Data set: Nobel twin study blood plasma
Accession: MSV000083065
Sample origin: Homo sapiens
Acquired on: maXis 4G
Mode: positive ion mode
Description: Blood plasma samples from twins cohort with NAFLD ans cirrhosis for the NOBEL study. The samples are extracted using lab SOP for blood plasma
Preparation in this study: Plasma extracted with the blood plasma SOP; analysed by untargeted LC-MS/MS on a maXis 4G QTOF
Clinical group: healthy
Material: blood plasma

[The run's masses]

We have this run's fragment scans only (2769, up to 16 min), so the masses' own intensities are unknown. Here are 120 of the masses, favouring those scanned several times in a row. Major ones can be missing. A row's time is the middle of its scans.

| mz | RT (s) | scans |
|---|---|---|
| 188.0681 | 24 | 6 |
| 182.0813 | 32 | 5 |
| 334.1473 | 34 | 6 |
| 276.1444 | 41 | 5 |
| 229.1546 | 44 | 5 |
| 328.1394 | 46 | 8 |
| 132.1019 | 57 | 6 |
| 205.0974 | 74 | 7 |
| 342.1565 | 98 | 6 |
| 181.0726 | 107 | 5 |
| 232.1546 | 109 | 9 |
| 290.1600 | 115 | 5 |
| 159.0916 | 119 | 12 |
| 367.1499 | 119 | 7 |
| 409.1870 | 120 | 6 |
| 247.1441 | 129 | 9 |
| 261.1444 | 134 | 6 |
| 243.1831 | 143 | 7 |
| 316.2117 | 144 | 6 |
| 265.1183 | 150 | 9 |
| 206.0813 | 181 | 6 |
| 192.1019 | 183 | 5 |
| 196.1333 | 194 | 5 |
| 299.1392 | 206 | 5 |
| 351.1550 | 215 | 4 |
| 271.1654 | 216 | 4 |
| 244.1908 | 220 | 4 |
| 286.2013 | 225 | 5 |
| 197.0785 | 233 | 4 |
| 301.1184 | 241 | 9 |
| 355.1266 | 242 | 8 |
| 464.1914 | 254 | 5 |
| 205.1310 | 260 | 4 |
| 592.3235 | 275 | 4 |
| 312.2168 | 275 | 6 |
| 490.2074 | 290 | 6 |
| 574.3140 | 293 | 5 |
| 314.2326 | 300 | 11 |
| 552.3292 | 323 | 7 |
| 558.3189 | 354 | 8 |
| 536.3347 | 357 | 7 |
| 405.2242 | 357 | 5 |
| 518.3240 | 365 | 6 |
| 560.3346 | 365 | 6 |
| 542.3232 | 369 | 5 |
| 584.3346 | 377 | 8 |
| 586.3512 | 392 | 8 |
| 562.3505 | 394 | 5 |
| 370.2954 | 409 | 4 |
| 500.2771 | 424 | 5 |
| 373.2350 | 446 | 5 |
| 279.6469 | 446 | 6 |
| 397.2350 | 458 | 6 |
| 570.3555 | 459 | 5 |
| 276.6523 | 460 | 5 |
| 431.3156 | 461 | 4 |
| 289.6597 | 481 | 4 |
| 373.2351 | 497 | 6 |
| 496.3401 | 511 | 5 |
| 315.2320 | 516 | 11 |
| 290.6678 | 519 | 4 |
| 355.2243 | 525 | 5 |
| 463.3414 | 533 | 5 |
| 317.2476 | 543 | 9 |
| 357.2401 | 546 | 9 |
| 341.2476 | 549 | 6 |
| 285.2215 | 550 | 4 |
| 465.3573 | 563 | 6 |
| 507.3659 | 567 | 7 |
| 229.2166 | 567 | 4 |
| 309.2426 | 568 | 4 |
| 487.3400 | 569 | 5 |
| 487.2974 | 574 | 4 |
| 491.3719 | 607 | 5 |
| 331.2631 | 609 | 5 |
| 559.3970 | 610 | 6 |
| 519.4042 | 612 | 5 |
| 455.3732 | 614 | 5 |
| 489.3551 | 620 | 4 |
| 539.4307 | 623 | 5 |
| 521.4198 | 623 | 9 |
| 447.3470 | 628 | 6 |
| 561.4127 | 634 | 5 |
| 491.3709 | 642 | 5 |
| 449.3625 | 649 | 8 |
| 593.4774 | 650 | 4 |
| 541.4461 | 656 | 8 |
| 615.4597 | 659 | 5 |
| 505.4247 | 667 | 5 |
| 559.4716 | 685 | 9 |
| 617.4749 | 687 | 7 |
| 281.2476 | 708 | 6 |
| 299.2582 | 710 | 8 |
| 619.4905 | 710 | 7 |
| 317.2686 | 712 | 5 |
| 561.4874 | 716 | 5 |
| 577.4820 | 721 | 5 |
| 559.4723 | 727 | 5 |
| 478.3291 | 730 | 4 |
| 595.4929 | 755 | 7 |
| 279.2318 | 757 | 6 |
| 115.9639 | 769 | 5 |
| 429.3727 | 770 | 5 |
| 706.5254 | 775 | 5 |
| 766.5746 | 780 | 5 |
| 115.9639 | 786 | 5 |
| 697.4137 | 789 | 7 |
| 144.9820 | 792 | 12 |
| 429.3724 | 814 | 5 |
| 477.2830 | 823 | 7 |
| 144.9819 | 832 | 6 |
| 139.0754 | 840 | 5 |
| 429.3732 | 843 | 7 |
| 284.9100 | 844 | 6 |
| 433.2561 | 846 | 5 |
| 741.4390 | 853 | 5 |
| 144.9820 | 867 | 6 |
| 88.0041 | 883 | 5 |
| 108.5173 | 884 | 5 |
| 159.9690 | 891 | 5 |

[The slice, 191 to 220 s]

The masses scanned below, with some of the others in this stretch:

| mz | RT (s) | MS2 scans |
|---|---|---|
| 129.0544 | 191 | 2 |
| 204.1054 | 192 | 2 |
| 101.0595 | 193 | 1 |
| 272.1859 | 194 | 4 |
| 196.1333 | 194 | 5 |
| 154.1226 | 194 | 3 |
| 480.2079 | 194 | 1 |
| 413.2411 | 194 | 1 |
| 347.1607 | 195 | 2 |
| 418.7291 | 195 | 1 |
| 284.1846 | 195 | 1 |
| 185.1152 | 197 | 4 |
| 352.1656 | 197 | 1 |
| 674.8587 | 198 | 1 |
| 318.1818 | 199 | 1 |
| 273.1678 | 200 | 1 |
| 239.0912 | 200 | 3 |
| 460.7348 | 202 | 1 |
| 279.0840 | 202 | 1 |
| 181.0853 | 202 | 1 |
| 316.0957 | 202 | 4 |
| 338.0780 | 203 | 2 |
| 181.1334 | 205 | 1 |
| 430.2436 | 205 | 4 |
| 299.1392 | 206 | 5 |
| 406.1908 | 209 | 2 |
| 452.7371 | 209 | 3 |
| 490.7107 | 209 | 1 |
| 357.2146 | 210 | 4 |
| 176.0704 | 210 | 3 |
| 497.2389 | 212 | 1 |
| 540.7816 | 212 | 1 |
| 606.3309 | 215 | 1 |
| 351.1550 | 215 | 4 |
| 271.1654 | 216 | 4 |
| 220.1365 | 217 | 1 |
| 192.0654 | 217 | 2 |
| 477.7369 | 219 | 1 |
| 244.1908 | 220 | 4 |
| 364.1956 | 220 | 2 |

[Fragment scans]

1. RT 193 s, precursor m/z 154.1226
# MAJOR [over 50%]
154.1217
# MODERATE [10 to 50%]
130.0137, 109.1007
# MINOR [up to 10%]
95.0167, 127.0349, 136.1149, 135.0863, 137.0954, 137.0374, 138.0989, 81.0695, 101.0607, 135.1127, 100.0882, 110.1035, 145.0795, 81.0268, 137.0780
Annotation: Composition C9H16NO+; not identified further.

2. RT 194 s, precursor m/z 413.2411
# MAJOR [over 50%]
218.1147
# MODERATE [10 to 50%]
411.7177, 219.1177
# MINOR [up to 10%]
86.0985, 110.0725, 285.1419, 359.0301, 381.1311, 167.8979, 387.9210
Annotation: Tentative composition C22H34N2NaO4+. (p = 0.68).
Assigned peaks: 218.1147 = C11H17NNaO2+ (loss of C11H17NO2)

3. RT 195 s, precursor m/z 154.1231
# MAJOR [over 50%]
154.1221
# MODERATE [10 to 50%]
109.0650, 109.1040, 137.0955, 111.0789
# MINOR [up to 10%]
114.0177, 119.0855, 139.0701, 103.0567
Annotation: Tentative composition C9H16NO+.

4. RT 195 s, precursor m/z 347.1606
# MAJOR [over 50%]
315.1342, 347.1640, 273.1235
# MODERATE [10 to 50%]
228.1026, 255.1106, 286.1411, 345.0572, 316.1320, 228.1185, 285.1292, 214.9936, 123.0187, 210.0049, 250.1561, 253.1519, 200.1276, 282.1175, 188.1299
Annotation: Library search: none. No confident formula. Neutral losses: CH4O to 315.1342. Small ions: 123.0187 C5H3N2O2+.

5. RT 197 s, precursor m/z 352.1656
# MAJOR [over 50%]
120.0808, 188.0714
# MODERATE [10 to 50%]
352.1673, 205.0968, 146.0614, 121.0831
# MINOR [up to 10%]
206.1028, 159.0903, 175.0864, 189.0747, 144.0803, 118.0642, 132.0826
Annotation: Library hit: H-phe-trp-oh; C20H21N3O3; [M+H]+; OC(=O)C(Cc1c[nH]c2ccccc12)NC(=O)C(N)Cc1ccccc1. Compound class: Organic acids and derivatives > Carboxylic acids and derivatives.
Assigned peaks: 352.1673 = C20H22N3O3+ (precursor); 205.0968 = C11H13N2O2+ (piece *NC(Cc1c[nH]c2ccccc12)C(=O)O); 175.0864 = C10H11N2O+ (loss of C10H11NO2); 144.0803 = C10H10N+; 120.0808 = C8H10N+ phenylalanine immonium; 118.0642 = C8H8N+

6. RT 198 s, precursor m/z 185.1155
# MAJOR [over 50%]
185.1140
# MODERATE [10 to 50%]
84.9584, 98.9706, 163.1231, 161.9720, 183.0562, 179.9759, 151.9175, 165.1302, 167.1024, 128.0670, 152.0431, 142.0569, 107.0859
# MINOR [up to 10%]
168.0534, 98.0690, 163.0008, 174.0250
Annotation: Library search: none. No confident formula.

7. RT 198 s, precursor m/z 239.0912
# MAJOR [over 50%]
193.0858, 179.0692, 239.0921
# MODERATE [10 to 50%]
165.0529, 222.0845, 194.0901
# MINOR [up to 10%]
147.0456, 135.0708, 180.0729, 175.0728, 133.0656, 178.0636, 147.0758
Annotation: Ion C12H15O5+, likely [M+H]+ of C12H14O5; structure open. A better scan would help confirm this. (p = 0.90).
Assigned peaks: 239.0921 = C12H15O5+ (precursor); 193.0858 = C11H13O3+ (loss of CH2O2); 179.0692 = C10H11O3+ (loss of C2H4O2)
Ranked candidates for C12H14O5 [M+H]+: 3-carboxy-4-methyl-5-propylene-2-furanpropanoic acid, CC=Cc1oc(CCC(=O)O)c(C(=O)O)c1C, p=0.19; 3,4-dimethyl-5-carboxyethyl-2-furanacrylic acid, Cc1c(C=CC(=O)O)oc(CCC(=O)O)c1C, p=0.04; not listed, p=0.77

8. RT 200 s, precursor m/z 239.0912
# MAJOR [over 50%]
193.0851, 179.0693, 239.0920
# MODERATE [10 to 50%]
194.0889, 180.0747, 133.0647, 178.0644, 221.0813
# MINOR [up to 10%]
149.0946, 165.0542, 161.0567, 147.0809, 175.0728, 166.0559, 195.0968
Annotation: Ion C12H15O5+, likely [M+H]+ of C12H14O5; structure open. (p = 0.76).
Assigned peaks: 239.0920 = C12H15O5+ (precursor); 221.0813 = C12H13O4+ (loss of H2O); 193.0851 = C11H13O3+ (loss of CH2O2); 179.0693 = C10H11O3+ (loss of C2H4O2); 165.0542 = C9H9O3+ (loss of C3H6O2); 147.0809 = C10H11O+ (loss of C2H4O4); 133.0647 = C9H9O+ (loss of C3H6O4)
Ranked candidates for C12H14O5 [M+H]+: 3-carboxy-4-methyl-5-propylene-2-furanpropanoic acid, CC=Cc1oc(CCC(=O)O)c(C(=O)O)c1C, p=0.31; 3,4-dimethyl-5-carboxyethyl-2-furanacrylic acid, Cc1c(C=CC(=O)O)oc(CCC(=O)O)c1C, p=0.05; not listed, p=0.64

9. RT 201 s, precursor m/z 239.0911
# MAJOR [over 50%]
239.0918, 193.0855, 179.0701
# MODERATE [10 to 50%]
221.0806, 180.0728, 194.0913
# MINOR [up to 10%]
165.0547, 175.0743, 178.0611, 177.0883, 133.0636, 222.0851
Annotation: Ion C12H15O5+, likely [M+H]+ of C12H14O5; structure open. (p = 0.95).
Assigned peaks: 239.0918 = C12H15O5+ (precursor); 221.0806 = C12H13O4+ (loss of H2O); 193.0855 = C11H13O3+ (loss of CH2O2); 179.0701 = C10H11O3+ (loss of C2H4O2); 175.0743 = C11H11O2+ (loss of CH2O2 + H2O); 165.0547 = C9H9O3+ (loss of C3H6O2)
Ranked candidates for C12H14O5 [M+H]+: 3-carboxy-4-methyl-5-propylene-2-furanpropanoic acid, CC=Cc1oc(CCC(=O)O)c(C(=O)O)c1C, p=0.26; 3,4-dimethyl-5-carboxyethyl-2-furanacrylic acid, Cc1c(C=CC(=O)O)oc(CCC(=O)O)c1C, p=0.14; CC1=CC(=O)C(CC(=O)O)(CC(=O)O)C(C)=C1, p=0.04; CC1=CC=C(C)C(CC(=O)O)(CC(=O)O)C1=O, p=0.03; not listed, p=0.53

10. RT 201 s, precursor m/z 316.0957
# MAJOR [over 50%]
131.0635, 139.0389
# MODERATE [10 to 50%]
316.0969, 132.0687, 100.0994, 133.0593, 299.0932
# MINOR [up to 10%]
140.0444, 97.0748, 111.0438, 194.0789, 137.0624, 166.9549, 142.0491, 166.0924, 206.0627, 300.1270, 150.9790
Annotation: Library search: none. Ranked ion formulas (unconfirmed): C12H18N3O5S+ 0.10. Small ions: 142.0491 C6H8NO3+, 139.0389 C7H7O3+, 111.0438 C6H7O2+.

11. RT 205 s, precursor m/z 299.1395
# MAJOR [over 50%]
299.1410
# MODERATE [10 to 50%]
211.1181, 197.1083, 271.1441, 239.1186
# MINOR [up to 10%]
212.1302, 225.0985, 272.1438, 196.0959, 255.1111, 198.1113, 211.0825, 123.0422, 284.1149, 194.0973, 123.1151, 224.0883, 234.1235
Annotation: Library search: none. No confident formula. Neutral losses: CO to 271.1441, C2H4O2 to 239.1186.

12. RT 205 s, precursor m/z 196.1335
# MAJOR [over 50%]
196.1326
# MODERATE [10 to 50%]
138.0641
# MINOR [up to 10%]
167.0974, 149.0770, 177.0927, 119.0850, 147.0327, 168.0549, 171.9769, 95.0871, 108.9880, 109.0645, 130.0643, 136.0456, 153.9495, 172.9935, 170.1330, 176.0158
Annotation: Tentative composition C11H18NO2+.

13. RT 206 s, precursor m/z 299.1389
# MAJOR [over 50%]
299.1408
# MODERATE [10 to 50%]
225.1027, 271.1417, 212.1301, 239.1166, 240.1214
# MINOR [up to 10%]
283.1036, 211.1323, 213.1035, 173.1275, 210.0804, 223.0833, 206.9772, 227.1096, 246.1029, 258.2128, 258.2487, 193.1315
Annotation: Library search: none. No confident formula. Neutral losses: C2H4O2 to 239.1166.

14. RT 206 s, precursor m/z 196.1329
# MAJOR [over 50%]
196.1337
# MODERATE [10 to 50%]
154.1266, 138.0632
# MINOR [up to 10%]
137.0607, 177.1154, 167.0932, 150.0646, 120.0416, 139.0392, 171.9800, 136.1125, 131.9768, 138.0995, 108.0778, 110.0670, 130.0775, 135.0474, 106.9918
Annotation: Tentative composition C11H18NO2+.

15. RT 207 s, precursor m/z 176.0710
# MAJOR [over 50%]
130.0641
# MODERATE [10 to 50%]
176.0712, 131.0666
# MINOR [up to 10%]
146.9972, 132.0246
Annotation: Likely Indole-3-acetic acid, O=C(O)Cc1c[nH]c2ccccc12 (C10H9NO2, [M+H]+). A better scan would help confirm this. (p = 0.74).
Assigned peaks: 176.0712 = C10H10NO2+ (precursor); 130.0641 = C9H8N+ indolylmethyl (quinolinium)
Ranked candidates for C10H9NO2 [M+H]+: Indole-3-acetic acid, O=C(O)Cc1c[nH]c2ccccc12, p=0.74; not listed, p=0.26

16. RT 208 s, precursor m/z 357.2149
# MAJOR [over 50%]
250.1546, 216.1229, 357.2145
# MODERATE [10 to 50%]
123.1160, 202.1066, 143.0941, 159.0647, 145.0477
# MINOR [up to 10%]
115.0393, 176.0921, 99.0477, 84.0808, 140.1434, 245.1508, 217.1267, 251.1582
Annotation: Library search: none. No confident formula. Small ions: 115.0393 C5H7O3+, 84.0808 C5H10N+.

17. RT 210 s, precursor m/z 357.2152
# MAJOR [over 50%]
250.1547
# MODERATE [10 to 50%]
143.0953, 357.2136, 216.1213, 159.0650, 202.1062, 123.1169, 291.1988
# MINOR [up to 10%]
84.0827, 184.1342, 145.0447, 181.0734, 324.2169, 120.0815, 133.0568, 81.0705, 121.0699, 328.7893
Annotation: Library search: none. No confident formula. Small ions: 123.1169 C9H15+.

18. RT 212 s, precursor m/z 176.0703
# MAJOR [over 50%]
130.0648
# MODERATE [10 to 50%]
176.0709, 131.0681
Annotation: Likely Indole-3-acetic acid, O=C(O)Cc1c[nH]c2ccccc12 (C10H9NO2, [M+H]+). A better scan would help confirm this. (p = 0.77).
Assigned peaks: 176.0709 = C10H10NO2+ (precursor); 130.0648 = C9H8N+ indolylmethyl (quinolinium)
Ranked candidates for C10H9NO2 [M+H]+: Indole-3-acetic acid, O=C(O)Cc1c[nH]c2ccccc12, p=0.77; not listed, p=0.23

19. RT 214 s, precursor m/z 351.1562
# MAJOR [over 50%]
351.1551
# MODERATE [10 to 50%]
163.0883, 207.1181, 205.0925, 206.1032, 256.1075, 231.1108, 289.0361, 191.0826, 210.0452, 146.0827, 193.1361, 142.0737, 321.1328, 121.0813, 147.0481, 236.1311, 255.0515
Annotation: Tentative composition C17H23N2O6+. A better scan would help confirm this.

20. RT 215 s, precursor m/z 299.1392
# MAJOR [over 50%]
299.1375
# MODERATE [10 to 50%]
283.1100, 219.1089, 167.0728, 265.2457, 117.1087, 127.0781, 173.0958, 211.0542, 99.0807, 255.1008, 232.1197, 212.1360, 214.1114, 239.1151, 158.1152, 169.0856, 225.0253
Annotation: Tentative composition C17H19N2O3+. A better scan would help confirm this.

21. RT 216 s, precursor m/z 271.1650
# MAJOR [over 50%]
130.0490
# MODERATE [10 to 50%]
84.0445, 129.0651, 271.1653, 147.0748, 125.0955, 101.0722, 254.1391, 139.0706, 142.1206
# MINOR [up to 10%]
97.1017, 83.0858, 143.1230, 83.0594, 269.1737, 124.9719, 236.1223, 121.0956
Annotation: Ion C13H23N2O4+, likely [M+H]+ of C13H22N2O4; structure open. (p = 0.89). Likely class: Carboxylic acids and derivatives.
Assigned peaks: 271.1653 = C13H23N2O4+ (precursor); 254.1391 = C13H20NO4+ (loss of NH3); 139.0706 = C3H11N2O4+ (loss of C10H12); 130.0490 = C5H8NO3+ (loss of C8H15NO); 129.0651 = C5H9N2O2+ (loss of C8H14O2); 125.0955 = C8H13O+ (loss of C5H10N2O3); 97.1017 = C7H13+ (loss of C6H10N2O4); 84.0445 = C4H6NO+ (loss of C9H17NO3); 83.0858 = C6H11+ (loss of C7H12N2O4); 83.0594 = C4H7N2+ (loss of C9H16O4)

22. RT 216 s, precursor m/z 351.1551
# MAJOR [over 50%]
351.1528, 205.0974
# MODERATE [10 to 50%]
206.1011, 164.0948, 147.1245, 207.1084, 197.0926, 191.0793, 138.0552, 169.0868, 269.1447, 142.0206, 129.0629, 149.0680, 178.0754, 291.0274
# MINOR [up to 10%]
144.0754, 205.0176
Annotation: Tentative composition C17H23N2O6+. A better scan would help confirm this.

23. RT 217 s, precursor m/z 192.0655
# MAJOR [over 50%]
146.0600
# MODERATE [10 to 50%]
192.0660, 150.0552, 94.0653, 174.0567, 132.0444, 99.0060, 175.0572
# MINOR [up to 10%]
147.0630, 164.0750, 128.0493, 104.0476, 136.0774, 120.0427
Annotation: Composition C10H10NO3+; not identified further. A better scan would help confirm this. (p = 0.98).
Assigned peaks: 192.0660 = C10H10NO3+ (precursor); 150.0552 = C8H8NO2+ (loss of C2H2O); 146.0600 = C9H8NO+ (loss of CH2O2); 132.0444 = C8H6NO+ (loss of C2H4O2); 128.0493 = C9H6N+ (loss of CH2O2 + H2O); 94.0653 = C6H8N+ (loss of C4H2O3)
Ranked candidates for C10H9NO3 [M+H]+: (2-oxo-2,3-dihydro-1H-indol-3-yl)acetic acid, O=C(O)CC1C(O)=Nc2ccccc21, p=0.14; not listed, p=0.86

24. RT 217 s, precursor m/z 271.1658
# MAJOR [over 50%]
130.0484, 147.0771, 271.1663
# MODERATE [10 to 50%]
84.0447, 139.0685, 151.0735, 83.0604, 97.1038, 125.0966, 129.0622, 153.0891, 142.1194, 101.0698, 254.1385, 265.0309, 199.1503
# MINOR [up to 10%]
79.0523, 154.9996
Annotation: Composition C13H23N2O4+; not identified further.

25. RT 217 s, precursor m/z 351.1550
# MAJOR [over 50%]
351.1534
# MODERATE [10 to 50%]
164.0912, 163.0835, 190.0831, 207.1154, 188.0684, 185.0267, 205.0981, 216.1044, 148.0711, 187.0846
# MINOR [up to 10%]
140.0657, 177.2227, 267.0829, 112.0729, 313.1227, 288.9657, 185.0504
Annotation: Tentative composition C17H23N2O6+. A better scan would help confirm this.

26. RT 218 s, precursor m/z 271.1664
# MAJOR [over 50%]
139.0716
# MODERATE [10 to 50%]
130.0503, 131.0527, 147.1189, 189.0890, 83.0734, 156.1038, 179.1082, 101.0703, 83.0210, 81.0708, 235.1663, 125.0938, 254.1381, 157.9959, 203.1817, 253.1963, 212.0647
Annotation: Tentative composition C13H23N2O4+. A better scan would help confirm this.

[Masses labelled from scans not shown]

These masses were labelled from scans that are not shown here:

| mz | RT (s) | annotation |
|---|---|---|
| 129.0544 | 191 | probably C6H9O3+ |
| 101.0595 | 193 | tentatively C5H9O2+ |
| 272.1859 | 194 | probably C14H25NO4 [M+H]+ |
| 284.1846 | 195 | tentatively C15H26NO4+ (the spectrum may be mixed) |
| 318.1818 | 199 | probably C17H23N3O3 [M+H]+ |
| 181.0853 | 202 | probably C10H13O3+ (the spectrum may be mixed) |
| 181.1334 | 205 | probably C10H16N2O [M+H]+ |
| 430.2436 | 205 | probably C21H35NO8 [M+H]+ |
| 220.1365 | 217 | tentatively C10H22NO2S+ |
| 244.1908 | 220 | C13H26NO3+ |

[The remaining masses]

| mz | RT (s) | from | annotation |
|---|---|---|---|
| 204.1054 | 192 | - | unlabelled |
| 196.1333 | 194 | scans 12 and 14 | tentatively C11H18NO2+ |
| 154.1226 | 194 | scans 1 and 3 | probably C9H16NO+ |
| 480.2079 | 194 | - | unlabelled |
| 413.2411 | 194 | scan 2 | tentatively C22H34N2NaO4+ |
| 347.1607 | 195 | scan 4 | unlabelled |
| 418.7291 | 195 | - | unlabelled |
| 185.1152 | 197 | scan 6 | unlabelled |
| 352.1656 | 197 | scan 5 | putatively H-phe-trp-oh, C20H21N3O3 [M+H]+ |
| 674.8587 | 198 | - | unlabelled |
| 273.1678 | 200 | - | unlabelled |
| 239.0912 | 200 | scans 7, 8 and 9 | probably C12H14O5 [M+H]+ |
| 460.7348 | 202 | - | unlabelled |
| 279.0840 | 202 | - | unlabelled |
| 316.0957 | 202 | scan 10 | unlabelled |
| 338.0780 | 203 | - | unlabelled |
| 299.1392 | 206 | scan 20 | tentatively C17H19N2O3+ |
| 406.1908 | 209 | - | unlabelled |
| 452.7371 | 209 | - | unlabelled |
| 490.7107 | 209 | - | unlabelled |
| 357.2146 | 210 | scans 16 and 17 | unlabelled |
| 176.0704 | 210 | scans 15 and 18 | likely Indole-3-acetic acid, C10H9NO2 [M+H]+ |
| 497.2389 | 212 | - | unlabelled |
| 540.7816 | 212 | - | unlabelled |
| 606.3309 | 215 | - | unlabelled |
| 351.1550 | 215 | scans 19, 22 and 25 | tentatively C17H23N2O6+ |
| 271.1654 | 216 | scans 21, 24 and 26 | probably C13H22N2O4 [M+H]+ |
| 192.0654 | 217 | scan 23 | probably C10H10NO3+ |
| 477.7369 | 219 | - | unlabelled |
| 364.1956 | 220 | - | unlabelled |